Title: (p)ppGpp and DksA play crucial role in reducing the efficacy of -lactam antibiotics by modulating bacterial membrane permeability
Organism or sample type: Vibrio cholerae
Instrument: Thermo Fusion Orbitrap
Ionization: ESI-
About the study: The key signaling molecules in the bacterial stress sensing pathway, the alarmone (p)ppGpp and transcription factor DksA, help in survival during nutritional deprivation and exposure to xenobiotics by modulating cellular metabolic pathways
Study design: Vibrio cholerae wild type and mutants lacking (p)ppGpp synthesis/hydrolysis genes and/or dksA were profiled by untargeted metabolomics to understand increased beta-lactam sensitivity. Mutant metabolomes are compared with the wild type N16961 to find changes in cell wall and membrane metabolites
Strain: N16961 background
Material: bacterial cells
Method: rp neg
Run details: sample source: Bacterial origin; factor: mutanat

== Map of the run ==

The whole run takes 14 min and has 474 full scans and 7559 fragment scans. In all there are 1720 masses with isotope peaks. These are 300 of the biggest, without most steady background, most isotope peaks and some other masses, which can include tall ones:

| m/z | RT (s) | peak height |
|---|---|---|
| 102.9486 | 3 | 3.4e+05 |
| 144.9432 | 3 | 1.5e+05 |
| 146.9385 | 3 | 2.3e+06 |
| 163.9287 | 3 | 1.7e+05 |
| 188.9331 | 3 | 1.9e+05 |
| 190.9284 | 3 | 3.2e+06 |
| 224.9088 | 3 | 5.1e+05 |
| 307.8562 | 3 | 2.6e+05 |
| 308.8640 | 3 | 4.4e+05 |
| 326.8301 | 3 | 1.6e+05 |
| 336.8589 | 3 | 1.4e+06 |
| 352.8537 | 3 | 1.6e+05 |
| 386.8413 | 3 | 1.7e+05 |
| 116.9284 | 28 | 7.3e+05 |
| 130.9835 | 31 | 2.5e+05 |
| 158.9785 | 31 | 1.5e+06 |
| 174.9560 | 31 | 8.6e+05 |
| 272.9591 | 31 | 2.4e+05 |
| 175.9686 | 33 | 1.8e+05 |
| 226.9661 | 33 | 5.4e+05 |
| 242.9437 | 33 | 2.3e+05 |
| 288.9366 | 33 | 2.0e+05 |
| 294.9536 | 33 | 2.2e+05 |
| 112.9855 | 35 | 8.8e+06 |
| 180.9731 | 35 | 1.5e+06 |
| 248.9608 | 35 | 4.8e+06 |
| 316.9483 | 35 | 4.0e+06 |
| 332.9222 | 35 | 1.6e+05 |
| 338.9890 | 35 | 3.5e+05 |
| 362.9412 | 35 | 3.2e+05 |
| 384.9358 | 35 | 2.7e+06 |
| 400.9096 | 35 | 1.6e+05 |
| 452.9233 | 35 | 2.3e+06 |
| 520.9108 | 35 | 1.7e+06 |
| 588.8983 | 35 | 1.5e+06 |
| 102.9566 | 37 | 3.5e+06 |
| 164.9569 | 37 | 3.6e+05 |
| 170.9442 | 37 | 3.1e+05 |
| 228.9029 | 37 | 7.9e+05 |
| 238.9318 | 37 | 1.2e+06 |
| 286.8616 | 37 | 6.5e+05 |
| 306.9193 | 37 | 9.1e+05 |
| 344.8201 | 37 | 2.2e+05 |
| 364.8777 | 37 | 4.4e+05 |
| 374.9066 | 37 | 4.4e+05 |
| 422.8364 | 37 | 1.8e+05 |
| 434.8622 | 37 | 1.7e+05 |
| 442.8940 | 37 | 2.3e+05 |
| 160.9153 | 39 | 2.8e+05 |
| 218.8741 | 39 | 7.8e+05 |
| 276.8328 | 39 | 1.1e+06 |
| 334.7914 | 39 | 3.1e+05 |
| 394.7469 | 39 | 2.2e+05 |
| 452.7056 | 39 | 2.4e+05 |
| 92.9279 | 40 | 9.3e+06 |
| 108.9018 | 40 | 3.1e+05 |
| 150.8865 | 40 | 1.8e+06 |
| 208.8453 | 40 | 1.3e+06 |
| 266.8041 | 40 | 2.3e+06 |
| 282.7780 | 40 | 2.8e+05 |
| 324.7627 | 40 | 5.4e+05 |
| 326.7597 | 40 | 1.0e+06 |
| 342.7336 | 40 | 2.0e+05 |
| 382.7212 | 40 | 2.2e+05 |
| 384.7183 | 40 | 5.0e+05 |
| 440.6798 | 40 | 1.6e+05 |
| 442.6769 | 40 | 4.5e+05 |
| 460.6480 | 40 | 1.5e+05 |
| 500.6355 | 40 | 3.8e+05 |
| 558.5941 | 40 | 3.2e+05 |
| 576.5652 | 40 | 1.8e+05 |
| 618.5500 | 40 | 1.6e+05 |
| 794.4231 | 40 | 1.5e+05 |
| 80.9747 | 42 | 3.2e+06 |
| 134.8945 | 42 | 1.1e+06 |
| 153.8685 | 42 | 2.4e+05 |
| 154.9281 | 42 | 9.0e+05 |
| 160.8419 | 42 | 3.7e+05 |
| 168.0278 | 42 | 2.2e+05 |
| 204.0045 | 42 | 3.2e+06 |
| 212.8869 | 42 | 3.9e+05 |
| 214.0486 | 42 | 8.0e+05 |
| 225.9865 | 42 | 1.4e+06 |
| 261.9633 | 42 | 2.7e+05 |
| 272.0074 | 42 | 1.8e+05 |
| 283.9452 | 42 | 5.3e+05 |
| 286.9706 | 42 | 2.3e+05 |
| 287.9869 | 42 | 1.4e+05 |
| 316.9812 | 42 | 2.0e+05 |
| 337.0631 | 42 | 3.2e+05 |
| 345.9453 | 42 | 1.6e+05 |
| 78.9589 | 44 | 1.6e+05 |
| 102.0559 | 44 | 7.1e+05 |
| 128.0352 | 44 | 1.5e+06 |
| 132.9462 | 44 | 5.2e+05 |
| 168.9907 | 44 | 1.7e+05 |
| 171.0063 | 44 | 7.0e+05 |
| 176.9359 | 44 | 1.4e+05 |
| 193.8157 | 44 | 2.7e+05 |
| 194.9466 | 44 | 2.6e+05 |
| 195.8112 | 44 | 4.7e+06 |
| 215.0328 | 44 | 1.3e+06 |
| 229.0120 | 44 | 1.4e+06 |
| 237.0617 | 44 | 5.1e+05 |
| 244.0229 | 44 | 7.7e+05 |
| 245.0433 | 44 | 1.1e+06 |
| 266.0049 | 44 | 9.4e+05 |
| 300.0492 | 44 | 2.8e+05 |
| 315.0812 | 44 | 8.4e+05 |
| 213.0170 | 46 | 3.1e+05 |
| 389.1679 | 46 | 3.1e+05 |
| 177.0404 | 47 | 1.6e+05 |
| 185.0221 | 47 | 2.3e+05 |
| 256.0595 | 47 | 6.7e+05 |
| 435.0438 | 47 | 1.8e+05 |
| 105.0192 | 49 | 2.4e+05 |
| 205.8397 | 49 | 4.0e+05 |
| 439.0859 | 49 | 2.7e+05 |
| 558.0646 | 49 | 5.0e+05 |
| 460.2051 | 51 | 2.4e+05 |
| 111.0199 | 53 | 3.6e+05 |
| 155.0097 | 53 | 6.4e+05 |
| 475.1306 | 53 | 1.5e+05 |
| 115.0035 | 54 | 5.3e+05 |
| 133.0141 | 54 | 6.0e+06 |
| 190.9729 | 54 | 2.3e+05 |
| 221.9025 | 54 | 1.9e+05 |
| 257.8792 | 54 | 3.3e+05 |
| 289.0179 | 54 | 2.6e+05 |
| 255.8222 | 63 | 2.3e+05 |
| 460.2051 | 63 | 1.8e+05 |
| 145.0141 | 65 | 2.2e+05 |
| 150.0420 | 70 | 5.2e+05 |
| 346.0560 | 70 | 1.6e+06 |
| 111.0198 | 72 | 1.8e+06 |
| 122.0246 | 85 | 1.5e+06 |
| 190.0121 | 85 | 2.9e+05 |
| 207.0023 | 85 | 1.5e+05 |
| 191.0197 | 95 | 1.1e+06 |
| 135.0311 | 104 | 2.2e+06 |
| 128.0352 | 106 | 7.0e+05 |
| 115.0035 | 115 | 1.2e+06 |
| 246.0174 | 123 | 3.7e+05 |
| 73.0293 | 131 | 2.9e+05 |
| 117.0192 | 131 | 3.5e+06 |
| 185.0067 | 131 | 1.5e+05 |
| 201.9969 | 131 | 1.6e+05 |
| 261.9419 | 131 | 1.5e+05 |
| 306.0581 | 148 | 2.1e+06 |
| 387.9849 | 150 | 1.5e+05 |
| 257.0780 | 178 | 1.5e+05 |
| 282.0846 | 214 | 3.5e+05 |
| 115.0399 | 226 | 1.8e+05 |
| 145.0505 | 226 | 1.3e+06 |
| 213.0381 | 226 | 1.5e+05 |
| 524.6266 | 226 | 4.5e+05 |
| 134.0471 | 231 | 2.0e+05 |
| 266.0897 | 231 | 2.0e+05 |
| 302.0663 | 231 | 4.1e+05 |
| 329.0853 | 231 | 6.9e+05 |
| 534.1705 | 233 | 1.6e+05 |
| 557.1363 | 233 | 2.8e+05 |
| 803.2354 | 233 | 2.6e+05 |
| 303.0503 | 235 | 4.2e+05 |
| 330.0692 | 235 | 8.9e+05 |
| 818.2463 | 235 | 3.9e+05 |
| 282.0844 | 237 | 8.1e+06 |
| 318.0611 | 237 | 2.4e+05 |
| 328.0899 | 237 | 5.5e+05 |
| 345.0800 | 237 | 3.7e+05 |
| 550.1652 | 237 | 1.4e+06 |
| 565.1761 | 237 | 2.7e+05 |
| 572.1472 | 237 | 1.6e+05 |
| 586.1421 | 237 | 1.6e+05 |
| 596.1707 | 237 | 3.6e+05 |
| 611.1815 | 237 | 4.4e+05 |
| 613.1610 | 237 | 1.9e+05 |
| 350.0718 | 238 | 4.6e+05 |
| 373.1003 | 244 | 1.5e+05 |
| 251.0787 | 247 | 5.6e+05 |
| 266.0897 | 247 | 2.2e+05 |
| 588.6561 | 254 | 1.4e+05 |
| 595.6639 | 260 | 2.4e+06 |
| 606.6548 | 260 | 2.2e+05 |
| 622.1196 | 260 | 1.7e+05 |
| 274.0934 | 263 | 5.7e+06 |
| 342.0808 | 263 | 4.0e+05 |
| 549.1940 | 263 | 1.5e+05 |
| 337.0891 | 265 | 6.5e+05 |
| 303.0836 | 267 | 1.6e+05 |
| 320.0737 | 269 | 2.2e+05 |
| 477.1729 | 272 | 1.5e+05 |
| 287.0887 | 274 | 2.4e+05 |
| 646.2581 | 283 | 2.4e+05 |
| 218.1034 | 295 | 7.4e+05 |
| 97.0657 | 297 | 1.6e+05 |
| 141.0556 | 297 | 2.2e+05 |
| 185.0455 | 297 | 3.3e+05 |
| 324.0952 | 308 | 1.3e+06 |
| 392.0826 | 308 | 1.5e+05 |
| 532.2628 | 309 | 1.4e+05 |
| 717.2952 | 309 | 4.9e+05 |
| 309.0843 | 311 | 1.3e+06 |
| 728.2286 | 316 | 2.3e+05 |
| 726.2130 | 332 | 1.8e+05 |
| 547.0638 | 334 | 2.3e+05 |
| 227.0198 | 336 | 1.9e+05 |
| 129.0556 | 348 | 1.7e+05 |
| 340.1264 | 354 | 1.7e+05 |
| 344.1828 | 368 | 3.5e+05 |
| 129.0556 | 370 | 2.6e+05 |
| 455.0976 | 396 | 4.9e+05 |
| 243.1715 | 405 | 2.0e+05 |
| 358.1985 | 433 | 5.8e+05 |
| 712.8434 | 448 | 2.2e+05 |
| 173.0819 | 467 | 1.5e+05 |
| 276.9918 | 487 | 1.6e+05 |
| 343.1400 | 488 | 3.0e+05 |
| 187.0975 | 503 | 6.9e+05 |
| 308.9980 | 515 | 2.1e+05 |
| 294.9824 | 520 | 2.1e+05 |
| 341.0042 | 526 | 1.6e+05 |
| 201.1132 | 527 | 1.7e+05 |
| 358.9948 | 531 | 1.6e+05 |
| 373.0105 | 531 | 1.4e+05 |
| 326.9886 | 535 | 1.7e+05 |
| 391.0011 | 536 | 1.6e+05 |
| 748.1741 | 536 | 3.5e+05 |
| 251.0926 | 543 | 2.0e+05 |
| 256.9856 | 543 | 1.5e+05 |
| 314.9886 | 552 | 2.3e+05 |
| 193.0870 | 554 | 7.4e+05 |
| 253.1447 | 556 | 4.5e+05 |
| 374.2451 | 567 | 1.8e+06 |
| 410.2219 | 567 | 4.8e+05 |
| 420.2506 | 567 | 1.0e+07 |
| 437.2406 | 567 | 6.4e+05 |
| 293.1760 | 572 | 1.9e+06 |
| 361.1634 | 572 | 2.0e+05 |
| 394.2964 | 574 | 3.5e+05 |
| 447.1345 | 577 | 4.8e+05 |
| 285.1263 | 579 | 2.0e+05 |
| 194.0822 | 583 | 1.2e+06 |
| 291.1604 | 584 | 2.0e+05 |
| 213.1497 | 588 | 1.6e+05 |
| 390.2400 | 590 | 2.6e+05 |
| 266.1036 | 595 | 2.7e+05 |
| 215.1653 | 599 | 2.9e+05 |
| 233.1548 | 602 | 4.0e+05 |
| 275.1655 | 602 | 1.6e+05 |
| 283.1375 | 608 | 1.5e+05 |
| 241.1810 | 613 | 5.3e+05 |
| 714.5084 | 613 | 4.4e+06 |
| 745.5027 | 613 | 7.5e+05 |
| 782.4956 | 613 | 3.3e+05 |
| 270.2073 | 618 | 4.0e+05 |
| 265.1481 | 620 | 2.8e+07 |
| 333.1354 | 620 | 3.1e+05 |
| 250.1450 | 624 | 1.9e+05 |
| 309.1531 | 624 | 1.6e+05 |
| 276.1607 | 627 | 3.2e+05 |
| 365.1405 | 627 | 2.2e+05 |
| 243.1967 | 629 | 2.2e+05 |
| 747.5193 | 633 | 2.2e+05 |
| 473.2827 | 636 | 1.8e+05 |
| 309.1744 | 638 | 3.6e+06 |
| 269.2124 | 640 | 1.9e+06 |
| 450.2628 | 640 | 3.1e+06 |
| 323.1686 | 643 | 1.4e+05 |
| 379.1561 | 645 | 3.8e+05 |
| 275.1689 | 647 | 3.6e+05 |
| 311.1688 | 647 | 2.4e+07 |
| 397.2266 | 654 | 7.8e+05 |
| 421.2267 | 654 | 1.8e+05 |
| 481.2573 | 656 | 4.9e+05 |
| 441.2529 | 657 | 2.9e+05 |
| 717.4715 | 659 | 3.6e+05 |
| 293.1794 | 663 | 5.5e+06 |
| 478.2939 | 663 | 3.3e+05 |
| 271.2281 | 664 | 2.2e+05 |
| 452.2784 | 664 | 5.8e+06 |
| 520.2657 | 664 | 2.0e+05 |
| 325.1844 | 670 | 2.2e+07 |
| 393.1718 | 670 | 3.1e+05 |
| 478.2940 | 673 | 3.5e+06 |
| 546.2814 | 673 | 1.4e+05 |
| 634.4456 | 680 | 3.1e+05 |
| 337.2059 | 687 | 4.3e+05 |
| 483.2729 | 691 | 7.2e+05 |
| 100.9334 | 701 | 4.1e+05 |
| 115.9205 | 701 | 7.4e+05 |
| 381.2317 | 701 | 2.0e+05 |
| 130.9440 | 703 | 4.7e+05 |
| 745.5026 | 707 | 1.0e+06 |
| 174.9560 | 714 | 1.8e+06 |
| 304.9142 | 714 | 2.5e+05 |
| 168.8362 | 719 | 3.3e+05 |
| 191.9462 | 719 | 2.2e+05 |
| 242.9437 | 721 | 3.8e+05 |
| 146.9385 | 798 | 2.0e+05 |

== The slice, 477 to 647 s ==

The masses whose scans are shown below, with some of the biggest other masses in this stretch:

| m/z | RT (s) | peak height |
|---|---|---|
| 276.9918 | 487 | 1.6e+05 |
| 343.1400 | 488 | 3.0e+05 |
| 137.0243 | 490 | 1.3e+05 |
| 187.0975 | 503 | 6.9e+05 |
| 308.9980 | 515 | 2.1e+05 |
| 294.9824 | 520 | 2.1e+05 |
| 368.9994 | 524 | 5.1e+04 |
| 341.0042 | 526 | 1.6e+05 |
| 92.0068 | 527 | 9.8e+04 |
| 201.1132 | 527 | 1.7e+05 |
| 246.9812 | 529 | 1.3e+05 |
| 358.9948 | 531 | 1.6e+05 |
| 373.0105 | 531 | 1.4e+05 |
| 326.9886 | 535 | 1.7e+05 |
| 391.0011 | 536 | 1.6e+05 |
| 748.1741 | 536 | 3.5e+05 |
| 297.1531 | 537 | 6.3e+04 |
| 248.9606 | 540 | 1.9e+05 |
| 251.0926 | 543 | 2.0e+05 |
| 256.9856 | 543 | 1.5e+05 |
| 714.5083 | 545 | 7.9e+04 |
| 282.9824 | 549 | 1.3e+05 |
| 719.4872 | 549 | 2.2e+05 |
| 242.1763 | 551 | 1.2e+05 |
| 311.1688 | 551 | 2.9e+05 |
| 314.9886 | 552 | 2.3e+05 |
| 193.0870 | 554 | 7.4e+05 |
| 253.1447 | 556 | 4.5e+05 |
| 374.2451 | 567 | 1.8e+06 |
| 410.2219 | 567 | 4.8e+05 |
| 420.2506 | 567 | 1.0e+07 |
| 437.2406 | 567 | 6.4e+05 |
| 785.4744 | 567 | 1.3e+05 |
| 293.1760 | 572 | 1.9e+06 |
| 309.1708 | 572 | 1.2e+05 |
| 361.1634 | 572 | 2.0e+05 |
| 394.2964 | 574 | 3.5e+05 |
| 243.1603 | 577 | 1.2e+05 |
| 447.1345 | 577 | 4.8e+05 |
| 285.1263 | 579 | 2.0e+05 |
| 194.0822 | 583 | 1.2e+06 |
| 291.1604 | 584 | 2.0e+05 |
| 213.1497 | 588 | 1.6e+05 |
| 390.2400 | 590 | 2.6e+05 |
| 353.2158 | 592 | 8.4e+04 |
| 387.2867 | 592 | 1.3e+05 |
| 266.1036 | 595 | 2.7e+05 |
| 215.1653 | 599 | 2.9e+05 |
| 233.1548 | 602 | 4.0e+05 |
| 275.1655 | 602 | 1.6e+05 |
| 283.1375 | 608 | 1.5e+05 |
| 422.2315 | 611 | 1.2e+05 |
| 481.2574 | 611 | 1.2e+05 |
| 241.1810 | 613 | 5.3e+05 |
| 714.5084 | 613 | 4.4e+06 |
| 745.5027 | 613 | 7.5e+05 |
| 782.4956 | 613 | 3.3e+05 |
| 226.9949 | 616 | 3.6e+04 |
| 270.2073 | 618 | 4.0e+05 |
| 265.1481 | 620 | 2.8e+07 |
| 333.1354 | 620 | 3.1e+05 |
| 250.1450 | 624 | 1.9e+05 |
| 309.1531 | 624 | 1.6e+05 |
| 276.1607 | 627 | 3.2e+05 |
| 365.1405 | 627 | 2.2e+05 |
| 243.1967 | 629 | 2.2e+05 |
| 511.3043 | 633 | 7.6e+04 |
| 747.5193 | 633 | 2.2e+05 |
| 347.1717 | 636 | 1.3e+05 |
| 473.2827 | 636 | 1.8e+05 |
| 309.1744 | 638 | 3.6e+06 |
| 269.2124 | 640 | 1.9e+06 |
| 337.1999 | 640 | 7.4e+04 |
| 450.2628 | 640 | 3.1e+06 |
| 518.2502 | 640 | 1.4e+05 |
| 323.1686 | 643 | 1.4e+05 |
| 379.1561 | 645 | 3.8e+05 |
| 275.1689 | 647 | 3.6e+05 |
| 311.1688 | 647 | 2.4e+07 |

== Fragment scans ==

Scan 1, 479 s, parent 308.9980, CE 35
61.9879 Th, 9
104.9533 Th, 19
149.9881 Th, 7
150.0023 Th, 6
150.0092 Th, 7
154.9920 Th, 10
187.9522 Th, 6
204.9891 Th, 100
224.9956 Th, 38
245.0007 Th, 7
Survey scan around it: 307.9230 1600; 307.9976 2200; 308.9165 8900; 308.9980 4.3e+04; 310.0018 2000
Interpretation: Ion C7H5F7NaO4-, likely [M-H+HCOONa]- of C6H5F7O2; structure open. Another ion of the same compound would help confirm this.
Annotated peaks:
- 224.9956 = C6H3F5NaO2-
- 245.0007 = C6H4F6NaO2-

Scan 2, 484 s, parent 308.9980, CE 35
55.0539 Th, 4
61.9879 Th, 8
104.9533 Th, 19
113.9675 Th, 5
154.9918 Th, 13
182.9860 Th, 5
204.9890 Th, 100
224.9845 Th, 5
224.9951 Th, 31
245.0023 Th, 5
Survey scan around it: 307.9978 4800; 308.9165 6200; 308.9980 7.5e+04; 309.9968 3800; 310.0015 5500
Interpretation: Ion C7H5F7NaO4-, likely [M-H+HCOONa]- of C6H5F7O2; structure open. Another ion of the same compound would help confirm this.
Annotated peaks:
- 224.9951 = C6H3F5NaO2-
- 245.0023 = C6H4F6NaO2-

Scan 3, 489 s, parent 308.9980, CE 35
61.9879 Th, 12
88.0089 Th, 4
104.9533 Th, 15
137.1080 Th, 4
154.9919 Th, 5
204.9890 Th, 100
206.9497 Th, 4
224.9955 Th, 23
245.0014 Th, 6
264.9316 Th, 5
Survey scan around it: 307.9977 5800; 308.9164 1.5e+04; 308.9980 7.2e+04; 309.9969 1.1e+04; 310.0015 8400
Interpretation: Tentative composition C7H5F7NaO4-. Another ion of the same compound would help confirm this.
Annotated peaks:
- 224.9955 = C6H3F5NaO2-
- 245.0014 = C6H4F6NaO2-

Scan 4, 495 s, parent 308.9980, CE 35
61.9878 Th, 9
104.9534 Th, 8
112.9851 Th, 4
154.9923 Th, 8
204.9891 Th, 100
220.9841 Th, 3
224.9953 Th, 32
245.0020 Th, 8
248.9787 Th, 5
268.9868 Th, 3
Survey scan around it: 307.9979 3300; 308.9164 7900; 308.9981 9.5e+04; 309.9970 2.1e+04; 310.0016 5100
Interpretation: Ion C7H5F7NaO4-, likely [M-H+HCOONa]- of C6H5F7O2; structure open. Another ion of the same compound would help confirm this.
Annotated peaks:
- 224.9953 = C6H3F5NaO2-
- 245.0020 = C6H4F6NaO2-
- 248.9787 = C7F7O2-

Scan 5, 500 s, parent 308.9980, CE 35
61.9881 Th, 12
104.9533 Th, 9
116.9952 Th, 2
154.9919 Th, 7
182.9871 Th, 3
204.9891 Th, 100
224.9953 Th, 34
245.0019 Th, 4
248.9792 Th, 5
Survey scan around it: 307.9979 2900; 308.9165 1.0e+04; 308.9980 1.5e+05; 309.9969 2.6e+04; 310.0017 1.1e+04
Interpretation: Ion formula C7H5F7NaO4-; adduct and structure open. Another ion of the same compound would help confirm this.
Annotated peaks:
- 224.9953 = C6H3F5NaO2-
- 248.9792 = C7F7O2-

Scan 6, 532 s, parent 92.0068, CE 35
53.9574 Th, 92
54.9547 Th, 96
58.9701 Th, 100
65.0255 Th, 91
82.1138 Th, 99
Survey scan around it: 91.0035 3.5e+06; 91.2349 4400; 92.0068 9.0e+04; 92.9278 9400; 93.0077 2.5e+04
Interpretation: Reads as inorganic or metal-containing ion.

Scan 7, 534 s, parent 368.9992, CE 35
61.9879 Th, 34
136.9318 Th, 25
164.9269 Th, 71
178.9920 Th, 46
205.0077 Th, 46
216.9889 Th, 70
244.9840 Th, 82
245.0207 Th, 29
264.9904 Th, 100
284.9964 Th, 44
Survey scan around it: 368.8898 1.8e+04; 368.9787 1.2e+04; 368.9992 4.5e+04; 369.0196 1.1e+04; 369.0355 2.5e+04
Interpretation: Unknown. The spectrum may be mixed.

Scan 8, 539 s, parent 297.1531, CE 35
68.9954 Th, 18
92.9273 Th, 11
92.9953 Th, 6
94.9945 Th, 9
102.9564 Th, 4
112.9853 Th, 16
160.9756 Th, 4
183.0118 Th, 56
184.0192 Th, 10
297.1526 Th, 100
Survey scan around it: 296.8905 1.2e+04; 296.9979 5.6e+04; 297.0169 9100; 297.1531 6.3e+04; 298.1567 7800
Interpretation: Ion C16H25O3S-, likely [M-H]- of C16H26O3S; structure open. Class: Benzene and substituted derivatives.
Annotated peaks:
- 183.0118 = C8H7O3S-
- 184.0192 = C8H8O3S-•
- 297.1526 = C16H25O3S- (precursor)
Structure candidates for C16H26O3S [M-H]-, most likely first:
- 0.06 4-decan-2-ylbenzenesulfonic acid, CCCCCCCCC(C)c1ccc(S(=O)(=O)O)cc1
- 0.04 4-decan-3-ylbenzenesulfonic acid, CCCCCCCC(CC)c1ccc(S(=O)(=O)O)cc1
- 0.90 something else

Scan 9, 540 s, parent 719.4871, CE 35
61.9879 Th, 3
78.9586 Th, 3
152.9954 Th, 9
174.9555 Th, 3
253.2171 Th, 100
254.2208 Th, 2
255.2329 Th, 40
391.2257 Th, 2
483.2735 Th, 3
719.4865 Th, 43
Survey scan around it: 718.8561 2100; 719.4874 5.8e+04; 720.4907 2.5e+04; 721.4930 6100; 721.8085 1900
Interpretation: Level 3: PG 16:0_16:1 | C38H73O10P | [M-H]-. Chain lengths come from the fragments; sn-positions and double-bond positions are open.
Annotated peaks:
- 152.9954 = C3H6O5P-
- 253.2171 = C16H29O2-
- 255.2329 = C16H31O2-
- 719.4865 = C38H72O10P- (precursor)

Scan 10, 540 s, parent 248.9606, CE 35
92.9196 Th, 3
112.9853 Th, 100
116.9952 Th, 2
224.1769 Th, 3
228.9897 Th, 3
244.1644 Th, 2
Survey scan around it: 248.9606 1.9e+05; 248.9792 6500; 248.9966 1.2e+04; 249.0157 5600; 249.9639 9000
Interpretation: Reads as inorganic or metal-containing ion.

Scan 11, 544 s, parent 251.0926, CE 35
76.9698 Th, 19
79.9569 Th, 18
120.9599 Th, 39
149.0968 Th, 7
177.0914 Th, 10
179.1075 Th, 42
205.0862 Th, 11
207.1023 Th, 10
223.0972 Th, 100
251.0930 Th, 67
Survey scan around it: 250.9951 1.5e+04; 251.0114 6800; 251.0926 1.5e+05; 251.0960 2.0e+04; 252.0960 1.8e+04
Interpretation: Ion formula C13H15O5-; adduct and structure open.
Annotated peaks:
- 149.0968 = C10H13O-
- 177.0914 = C11H13O2-
- 179.1075 = C11H15O2-
- 205.0862 = C12H13O3-
- 207.1023 = C12H15O3-
- 223.0972 = C12H15O4-
- 251.0930 = C13H15O5- (precursor)

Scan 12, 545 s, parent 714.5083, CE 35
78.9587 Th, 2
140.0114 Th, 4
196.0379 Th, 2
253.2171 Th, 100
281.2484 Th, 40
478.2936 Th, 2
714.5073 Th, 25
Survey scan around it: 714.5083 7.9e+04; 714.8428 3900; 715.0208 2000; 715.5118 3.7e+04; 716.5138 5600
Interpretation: The fragments point to phosphatidylethanolamine: PE 16:1_18:1, C39H74NO8P, [M-H]-.
Annotated peaks:
- 140.0114 = C2H7NO4P-
- 253.2171 = C16H29O2-
- 281.2484 = C18H33O2-
- 714.5073 = C39H73NO8P- (precursor)

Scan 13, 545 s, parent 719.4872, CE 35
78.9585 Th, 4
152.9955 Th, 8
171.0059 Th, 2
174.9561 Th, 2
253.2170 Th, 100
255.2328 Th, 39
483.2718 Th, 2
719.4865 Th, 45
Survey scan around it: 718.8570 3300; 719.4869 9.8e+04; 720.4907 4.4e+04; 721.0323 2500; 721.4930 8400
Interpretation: PG 16:0_16:1, C38H73O10P, [M-H]-; phosphatidylglycerol (or its isomer BMP) by its class-specific fragments.
Annotated peaks:
- 152.9955 = C3H6O5P-
- 253.2170 = C16H29O2-
- 255.2328 = C16H31O2-
- 719.4865 = C38H72O10P- (precursor)

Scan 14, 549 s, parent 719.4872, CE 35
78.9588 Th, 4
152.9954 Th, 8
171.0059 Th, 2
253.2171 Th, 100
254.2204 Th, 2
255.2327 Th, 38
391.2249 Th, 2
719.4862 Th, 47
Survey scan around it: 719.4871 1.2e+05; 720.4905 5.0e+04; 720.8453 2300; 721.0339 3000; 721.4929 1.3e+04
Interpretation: The fragments point to phosphatidylglycerol (or its isomer BMP): PG 16:0_16:1, C38H73O10P, [M-H]-. Chain lengths come from the fragments; sn-positions and double-bond positions are open.
Annotated peaks:
- 152.9954 = C3H6O5P-
- 253.2171 = C16H29O2-
- 255.2327 = C16H31O2-
- 719.4862 = C38H72O10P- (precursor)

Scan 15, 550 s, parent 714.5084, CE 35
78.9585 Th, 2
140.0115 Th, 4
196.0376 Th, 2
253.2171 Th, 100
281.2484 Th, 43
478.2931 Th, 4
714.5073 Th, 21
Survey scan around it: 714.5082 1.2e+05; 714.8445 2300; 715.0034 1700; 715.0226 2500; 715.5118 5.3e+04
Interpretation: [M-H]- of PE 16:1_18:1, C39H74NO8P (rule-based lipid annotation).
Annotated peaks:
- 253.2171 = C16H29O2-
- 281.2484 = C18H33O2-
- 478.2931 = C23H45NO7P-
- 714.5073 = C39H73NO8P- (precursor)

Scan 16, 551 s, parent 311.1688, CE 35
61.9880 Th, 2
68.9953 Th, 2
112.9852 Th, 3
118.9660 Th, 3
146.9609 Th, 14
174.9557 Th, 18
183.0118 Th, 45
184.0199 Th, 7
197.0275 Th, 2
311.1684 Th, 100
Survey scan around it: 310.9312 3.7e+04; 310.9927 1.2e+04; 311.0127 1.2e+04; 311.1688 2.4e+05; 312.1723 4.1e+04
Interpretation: Ion C17H27O3S-, likely [M-H]- of C17H28O3S; structure open. Class: Benzene and substituted derivatives.
Annotated peaks:
- 183.0118 = C8H7O3S-
- 184.0199 = C8H8O3S-•
- 311.1684 = C17H27O3S- (precursor)
Structure candidates for C17H28O3S [M-H]-, most likely first:
- 0.12 4-undecan-3-ylbenzenesulfonic acid, CCCCCCCCC(CC)c1ccc(S(=O)(=O)O)cc1
- 0.11 4-undecan-6-ylbenzenesulfonic acid, CCCCCC(CCCCC)c1ccc(S(=O)(=O)O)cc1
- 0.06 4-undecan-2-ylbenzenesulfonic acid, CCCCCCCCCC(C)c1ccc(S(=O)(=O)O)cc1
- 0.05 C11-LAS, CCCCCCC(CCCC)c1ccc(S(=O)(=O)O)cc1
- 0.66 something else

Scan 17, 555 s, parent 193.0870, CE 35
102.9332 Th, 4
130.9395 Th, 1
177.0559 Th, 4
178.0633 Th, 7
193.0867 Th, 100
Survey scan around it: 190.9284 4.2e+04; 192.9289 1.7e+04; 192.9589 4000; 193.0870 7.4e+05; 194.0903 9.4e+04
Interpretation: Ion C11H13O3-, likely [M-H]- of C11H14O3; structure open.
Annotated peaks:
- 177.0559 = C10H9O3-
- 178.0633 = C10H10O3-•
- 193.0867 = C11H13O3- (precursor)

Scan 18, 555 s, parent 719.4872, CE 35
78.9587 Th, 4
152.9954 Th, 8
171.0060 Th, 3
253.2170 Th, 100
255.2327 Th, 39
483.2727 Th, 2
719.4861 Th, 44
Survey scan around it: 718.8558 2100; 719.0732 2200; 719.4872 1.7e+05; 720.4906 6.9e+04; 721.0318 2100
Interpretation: [M-H]- of PG 16:0_16:1, C38H73O10P (rule-based lipid annotation).
Annotated peaks:
- 152.9954 = C3H6O5P-
- 253.2170 = C16H29O2-
- 255.2327 = C16H31O2-
- 719.4861 = C38H72O10P- (precursor)

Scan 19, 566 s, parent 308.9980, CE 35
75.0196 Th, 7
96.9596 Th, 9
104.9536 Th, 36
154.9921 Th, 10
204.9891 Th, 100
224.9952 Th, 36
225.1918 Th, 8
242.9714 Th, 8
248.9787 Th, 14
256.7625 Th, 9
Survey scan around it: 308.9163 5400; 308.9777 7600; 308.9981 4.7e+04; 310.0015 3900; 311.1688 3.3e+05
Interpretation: Not annotated.

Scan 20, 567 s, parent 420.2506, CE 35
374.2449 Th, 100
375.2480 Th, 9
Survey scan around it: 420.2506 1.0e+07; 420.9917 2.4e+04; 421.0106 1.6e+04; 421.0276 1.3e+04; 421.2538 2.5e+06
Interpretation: Ion formula C22H34N3O5-; adduct and structure open. Class: Benzene and substituted derivatives.
Annotated peaks:
- 374.2449 = C21H32N3O3-

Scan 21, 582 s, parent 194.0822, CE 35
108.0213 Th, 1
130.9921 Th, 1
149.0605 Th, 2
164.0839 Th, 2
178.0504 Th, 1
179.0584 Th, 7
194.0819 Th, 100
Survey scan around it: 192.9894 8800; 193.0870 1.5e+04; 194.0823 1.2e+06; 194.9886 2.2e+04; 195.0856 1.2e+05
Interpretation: Ion C10H12NO3-, likely [M-H]- of C10H13NO3; structure open.
Annotated peaks:
- 149.0605 = C9H9O2-
- 178.0504 = C9H8NO3-
- 179.0584 = C9H9NO3-•
- 194.0819 = C10H12NO3- (precursor)
Structure candidates for C10H13NO3 [M-H]-, most likely first:
- 0.15 2-tert-butyl-4-nitrophenol, CC(C)(C)c1cc([N+](=O)[O-])ccc1O
- 0.85 something else

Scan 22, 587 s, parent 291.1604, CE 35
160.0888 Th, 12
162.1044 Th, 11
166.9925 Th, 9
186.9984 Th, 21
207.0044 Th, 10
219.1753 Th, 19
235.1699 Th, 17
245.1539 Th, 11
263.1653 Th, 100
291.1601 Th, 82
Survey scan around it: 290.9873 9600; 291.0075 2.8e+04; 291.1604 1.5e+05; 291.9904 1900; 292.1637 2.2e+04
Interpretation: Ion formula C17H23O4-; adduct and structure open.
Annotated peaks:
- 160.0888 = C11H12O-•
- 162.1044 = C11H14O-•
- 219.1753 = C15H23O-
- 235.1699 = C15H23O2-
- 245.1539 = C16H21O2-
- 263.1653 = C16H23O3-
- 291.1601 = C17H23O4- (precursor)

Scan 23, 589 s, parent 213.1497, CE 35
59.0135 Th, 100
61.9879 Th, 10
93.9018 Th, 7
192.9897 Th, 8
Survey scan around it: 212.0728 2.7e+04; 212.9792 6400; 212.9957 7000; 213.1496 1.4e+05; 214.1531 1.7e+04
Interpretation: Ion formula C12H21O3-; adduct and structure open.
Annotated peaks:
- 59.0135 = C2H3O2-

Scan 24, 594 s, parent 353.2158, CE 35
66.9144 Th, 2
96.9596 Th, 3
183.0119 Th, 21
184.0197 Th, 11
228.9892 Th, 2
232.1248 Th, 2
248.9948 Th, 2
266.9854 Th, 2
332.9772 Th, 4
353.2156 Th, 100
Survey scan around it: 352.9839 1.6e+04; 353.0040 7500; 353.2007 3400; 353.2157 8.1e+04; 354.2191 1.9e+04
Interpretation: Ion C20H33O3S-, likely [M-H]- of C20H34O3S; structure open. Class: Benzene and substituted derivatives.
Annotated peaks:
- 183.0119 = C8H7O3S-
- 184.0197 = C8H8O3S-•
- 353.2156 = C20H33O3S- (precursor)
Structure candidates for C20H34O3S [M-H]-, most likely first:
- 0.18 4-tetradecan-2-ylbenzenesulfonic acid, CCCCCCCCCCCCC(C)c1ccc(S(=O)(=O)O)cc1
- 0.08 4-tetradecan-3-ylbenzenesulfonic acid, CCCCCCCCCCCC(CC)c1ccc(S(=O)(=O)O)cc1
- 0.08 4-tetradecan-6-ylbenzenesulfonic acid, CCCCCCCCC(CCCCC)c1ccc(S(=O)(=O)O)cc1
- 0.04 4-tetradecan-4-ylbenzenesulfonic acid, CCCCCCCCCCC(CCC)c1ccc(S(=O)(=O)O)cc1
- 0.04 4-tetradecylbenzenesulfonic acid, CCCCCCCCCCCCCCc1ccc(S(=O)(=O)O)cc1
- 0.58 something else

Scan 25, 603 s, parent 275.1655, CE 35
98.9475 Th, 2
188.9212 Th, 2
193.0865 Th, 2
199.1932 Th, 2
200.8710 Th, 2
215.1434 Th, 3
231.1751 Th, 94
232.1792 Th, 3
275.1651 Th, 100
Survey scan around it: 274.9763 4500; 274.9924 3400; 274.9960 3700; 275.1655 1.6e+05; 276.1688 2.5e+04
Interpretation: Ion C17H23O3-, likely [M-H]- of C17H24O3; structure open.
Annotated peaks:
- 231.1751 = C16H23O-
- 275.1651 = C17H23O3- (precursor)
Structure candidates for C17H24O3 [M-H]-, most likely first:
- 0.43 3,5-Di-tert-butyl-4-hydroxycinnamic acid, (E)-, CC(C)(C)c1cc(C=CC(=O)O)cc(C(C)(C)C)c1O
- 0.03 CC1=CC(=O)C2C(C)(C)CCCC2(C)C12CCC(=O)O2
- 0.54 something else

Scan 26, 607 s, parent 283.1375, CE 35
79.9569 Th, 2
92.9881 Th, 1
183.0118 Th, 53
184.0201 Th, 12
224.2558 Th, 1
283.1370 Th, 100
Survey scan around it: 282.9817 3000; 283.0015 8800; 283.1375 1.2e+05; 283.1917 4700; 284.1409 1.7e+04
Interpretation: Ion C15H23O3S-, likely [M-H]- of C15H24O3S; structure open. Class: Benzene and substituted derivatives.
Annotated peaks:
- 183.0118 = C8H7O3S-
- 184.0201 = C8H8O3S-•
- 283.1370 = C15H23O3S- (precursor)
Structure candidates for C15H24O3S [M-H]-, most likely first:
- 0.10 4-nonan-2-ylbenzenesulfonic acid, CCCCCCCC(C)c1ccc(S(=O)(=O)O)cc1
- 0.04 4-(4,6-dimethylheptan-2-yl)benzenesulfonic acid, CC(C)CC(C)CC(C)c1ccc(S(=O)(=O)O)cc1
- 0.86 something else

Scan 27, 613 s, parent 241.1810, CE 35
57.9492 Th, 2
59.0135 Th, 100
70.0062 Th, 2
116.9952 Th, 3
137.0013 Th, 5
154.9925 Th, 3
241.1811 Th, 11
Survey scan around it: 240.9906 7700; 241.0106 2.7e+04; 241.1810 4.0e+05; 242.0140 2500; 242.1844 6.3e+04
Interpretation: Ion C14H25O3-, likely [M-H]- of C14H26O3; structure open.
Annotated peaks:
- 59.0135 = C2H3O2-
- 241.1811 = C14H25O3- (precursor)

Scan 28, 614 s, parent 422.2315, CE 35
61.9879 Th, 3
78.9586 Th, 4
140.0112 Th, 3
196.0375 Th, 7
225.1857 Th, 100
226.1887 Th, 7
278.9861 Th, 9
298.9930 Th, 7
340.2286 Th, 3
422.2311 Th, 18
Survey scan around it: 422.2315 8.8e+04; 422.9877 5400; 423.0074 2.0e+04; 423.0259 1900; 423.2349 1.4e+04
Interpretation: lysophosphatidylethanolamine; LPE 14:1; C19H38NO7P; [M-H]-. The chain is known only by its carbons and double bonds.
Annotated peaks:
- 78.9586 = O3P-
- 196.0375 = C5H11NO5P-
- 225.1857 = C14H25O2-
- 422.2311 = C19H37NO7P- (precursor)

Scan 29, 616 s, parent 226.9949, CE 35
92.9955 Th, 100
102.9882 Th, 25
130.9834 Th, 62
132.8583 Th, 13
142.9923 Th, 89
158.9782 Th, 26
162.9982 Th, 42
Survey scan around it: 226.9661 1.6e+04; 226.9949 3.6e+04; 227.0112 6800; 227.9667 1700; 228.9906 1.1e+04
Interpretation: Ion formula C5H2F7O2-; adduct and structure open.
Annotated peaks:
- 92.9955 = C3F3-
- 142.9923 = C4F5-
- 162.9982 = C4HF6-

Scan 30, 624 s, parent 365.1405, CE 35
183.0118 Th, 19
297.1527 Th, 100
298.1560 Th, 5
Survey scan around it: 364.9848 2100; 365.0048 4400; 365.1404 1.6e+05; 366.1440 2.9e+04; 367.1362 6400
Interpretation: Ion C17H26NaO5S-, likely [M-H+HCOONa]- of C16H26O3S; structure open. Class: Benzene and substituted derivatives. Another ion of the same compound would help confirm this.
Annotated peaks:
- 183.0118 = C8H7O3S-
- 297.1527 = C16H25O3S-

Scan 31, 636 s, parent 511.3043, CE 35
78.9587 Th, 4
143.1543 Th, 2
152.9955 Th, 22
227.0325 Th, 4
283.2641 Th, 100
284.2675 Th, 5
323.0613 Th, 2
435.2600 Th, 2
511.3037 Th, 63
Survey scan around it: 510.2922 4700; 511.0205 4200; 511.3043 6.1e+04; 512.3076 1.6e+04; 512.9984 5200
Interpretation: lysophosphatidylglycerol; LPG 18:0; C24H49O9P; [M-H]-.
Annotated peaks:
- 152.9955 = C3H6O5P-
- 283.2641 = C18H35O2-
- 511.3037 = C24H48O9P- (precursor)

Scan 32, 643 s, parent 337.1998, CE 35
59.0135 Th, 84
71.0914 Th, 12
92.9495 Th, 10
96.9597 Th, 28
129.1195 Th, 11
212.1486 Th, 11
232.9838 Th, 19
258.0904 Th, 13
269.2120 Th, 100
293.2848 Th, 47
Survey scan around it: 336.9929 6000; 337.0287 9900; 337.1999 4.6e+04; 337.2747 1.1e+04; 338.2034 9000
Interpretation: Ion formula C17H30NaO5-; adduct and structure open. Another ion of the same compound would help confirm this.
Annotated peaks:
- 59.0135 = C2H3O2-
- 269.2120 = C16H29O3-

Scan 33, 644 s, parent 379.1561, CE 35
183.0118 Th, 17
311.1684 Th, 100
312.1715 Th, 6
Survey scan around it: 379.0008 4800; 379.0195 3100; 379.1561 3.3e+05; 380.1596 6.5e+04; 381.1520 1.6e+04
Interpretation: Ion C18H28NaO5S-, likely [M-H+HCOONa]- of C17H28O3S; structure open. Class: Benzene and substituted derivatives. Another ion of the same compound would help confirm this.
Annotated peaks:
- 183.0118 = C8H7O3S-
- 311.1684 = C17H27O3S-

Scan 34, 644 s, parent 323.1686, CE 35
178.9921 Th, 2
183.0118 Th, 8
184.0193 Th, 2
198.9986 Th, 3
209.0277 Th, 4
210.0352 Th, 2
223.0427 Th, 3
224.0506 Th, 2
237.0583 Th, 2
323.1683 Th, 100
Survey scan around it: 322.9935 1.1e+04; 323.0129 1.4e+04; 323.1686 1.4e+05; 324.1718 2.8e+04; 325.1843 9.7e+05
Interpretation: Ion C18H27O3S-, likely [M-H]- of C18H28O3S; structure open. Class: Tetralins.
Annotated peaks:
- 183.0118 = C8H7O3S-
- 184.0193 = C8H8O3S-•
- 209.0277 = C10H9O3S-
- 210.0352 = C10H10O3S-•
- 223.0427 = C11H11O3S-
- 224.0506 = C11H12O3S-•
- 237.0583 = C12H13O3S-
- 323.1683 = C18H27O3S- (precursor)
Structure candidates for C18H28O3S [M-H]-, most likely first:
- 0.17 CCCCCCCC1CCC(C)c2ccc(S(=O)(=O)O)cc21
- 0.03 CCCCCCCCC1CCCc2ccc(S(=O)(=O)O)cc21 (in silico)
- 0.80 something else

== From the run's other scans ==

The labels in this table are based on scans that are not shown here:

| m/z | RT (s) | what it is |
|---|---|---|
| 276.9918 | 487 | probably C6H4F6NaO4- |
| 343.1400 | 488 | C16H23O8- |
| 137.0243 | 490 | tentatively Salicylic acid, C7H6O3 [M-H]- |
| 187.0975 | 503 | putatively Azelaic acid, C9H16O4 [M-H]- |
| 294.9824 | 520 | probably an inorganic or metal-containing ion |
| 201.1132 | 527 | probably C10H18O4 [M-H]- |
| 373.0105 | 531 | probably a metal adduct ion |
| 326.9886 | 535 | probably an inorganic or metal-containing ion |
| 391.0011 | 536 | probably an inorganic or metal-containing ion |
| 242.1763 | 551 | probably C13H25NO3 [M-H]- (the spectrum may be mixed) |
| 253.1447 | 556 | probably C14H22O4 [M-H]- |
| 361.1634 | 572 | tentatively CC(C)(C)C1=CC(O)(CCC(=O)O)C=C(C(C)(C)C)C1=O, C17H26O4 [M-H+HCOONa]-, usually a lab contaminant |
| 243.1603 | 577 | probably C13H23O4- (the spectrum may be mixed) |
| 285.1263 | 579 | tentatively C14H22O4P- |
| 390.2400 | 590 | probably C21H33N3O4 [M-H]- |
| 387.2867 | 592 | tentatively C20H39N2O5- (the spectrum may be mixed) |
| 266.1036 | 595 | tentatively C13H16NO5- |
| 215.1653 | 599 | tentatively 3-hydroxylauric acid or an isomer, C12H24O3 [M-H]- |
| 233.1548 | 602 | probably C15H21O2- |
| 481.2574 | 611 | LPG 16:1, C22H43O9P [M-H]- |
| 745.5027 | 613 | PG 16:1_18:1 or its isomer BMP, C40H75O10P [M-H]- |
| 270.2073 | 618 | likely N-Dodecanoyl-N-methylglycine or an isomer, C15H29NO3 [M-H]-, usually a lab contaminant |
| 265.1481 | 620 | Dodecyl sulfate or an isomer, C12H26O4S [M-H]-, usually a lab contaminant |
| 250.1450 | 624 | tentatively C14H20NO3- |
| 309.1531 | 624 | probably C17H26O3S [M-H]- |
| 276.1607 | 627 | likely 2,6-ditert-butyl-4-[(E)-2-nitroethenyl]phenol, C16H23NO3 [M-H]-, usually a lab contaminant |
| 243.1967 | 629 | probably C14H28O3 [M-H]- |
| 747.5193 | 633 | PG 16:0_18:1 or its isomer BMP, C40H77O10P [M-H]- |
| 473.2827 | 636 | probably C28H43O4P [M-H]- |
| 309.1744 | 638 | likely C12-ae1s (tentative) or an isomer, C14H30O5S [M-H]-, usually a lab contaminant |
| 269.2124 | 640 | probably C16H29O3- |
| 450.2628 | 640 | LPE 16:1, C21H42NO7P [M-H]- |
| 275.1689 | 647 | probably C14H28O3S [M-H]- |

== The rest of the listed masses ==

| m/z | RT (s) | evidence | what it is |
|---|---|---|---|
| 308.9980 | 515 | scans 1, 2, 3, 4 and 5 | probably C6H5F7O2 [M-H+HCOONa]- |
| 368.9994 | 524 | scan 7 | not assigned |
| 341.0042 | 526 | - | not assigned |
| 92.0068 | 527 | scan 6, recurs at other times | probably an inorganic or metal-containing ion (perhaps background, or a peak's tail) |
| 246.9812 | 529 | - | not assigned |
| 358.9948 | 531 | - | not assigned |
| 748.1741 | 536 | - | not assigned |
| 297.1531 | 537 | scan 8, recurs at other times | probably C16H26O3S [M-H]- (perhaps background, or a peak's tail) |
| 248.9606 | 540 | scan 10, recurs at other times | probably an inorganic or metal-containing ion (perhaps background, or a peak's tail) |
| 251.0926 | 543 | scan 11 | C13H15O5- |
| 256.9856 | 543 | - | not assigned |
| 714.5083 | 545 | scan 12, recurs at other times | PE 16:1_18:1, C39H74NO8P [M-H]- (perhaps background, or a peak's tail) |
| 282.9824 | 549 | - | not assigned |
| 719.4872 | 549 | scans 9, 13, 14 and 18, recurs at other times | PG 16:0_16:1 or its isomer BMP, C38H73O10P [M-H]- (perhaps background, or a peak's tail) |
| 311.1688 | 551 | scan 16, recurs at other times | probably C17H28O3S [M-H]- (perhaps background, or a peak's tail) |
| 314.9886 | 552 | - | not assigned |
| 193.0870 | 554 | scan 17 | probably C11H14O3 [M-H]- |
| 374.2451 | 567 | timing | probably [M-H]- of the molecule that gives 420.2506 (C21H33N3O3) |
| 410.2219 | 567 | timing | probably [M+Cl]- of the molecule that gives 420.2506 (C21H33N3O3) |
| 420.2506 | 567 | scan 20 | C22H34N3O5-, which with 374.2451, 410.2219 and 437.2406 fits [M+HCOO]- of C21H33N3O3 |
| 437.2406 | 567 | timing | probably [M+NO3]- of the molecule that gives 420.2506 (C21H33N3O3) |
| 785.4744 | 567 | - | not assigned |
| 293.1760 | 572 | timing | probably [M-H]- of the molecule that gives 361.1634 (tentatively CC(C)(C)C1=CC(O)(CCC(=O)O)C=C(C(C)(C)C)C1=O), usually a lab contaminant |
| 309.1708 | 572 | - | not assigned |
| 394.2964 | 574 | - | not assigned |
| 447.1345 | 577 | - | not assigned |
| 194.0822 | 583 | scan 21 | probably C10H13NO3 [M-H]- |
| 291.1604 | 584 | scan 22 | C17H23O4- |
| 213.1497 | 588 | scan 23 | C12H21O3- |
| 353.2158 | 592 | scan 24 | probably C20H34O3S [M-H]- |
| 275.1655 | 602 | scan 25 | probably C17H24O3 [M-H]- |
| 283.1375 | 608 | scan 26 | probably C15H24O3S [M-H]- |
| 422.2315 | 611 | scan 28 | LPE 14:1, C19H38NO7P [M-H]- |
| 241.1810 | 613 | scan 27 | probably C14H26O3 [M-H]- |
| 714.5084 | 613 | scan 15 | PE 16:1_18:1, C39H74NO8P [M-H]- |
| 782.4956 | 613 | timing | probably [M-H+HCOONa]- of the molecule that gives 714.5084 (PE 16:1_18:1) |
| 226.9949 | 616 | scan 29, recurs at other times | C5H2F7O2- (perhaps background, or a peak's tail) |
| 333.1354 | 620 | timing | probably [M-H+HCOONa]- of the molecule that gives 265.1481 (Dodecyl sulfate or an isomer), usually a lab contaminant |
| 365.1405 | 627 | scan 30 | probably C16H26O3S [M-H+HCOONa]- |
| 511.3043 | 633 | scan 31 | LPG 18:0, C24H49O9P [M-H]- |
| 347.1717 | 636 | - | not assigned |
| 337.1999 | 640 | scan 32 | probably C17H30NaO5- |
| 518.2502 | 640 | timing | probably [M-H+HCOONa]- of the molecule that gives 450.2628 (LPE 16:1) |
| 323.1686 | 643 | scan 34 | probably C18H28O3S [M-H]- |
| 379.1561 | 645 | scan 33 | probably C17H28O3S [M-H+HCOONa]- |
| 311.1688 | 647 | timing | probably [M-H]- of the molecule that gives 379.1561 (C17H28O3S) |

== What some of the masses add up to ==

- At 567 s, 4 masses probably come from one molecule, C21H33N3O3: 420.2506 [M+HCOO]-, 374.2451 [M-H]-, 410.2219 [M+Cl]- and 437.2406 [M+NO3]-.
- At 572 s, 2 masses probably come from one molecule, tentatively CC(C)(C)C1=CC(O)(CCC(=O)O)C=C(C(C)(C)C)C1=O (C17H26O4), usually a lab contaminant: 361.1634 [M-H+HCOONa]- and 293.1760 [M-H]-.
- At 613 s, 2 masses probably come from one molecule, PE 16:1_18:1 (C39H74NO8P): 714.5084 [M-H]- and 782.4956 [M-H+HCOONa]-.
- At 620 s, 2 masses probably come from one molecule, Dodecyl sulfate or an isomer (C12H26O4S), usually a lab contaminant: 265.1481 [M-H]- and 333.1354 [M-H+HCOONa]-.
- At 640 s, 2 masses probably come from one molecule, LPE 16:1 (C21H42NO7P): 450.2628 [M-H]- and 518.2502 [M-H+HCOONa]-.
- At 645 s, 2 masses probably come from one molecule, C17H28O3S: 379.1561 [M-H+HCOONa]- and 311.1688 [M-H]-.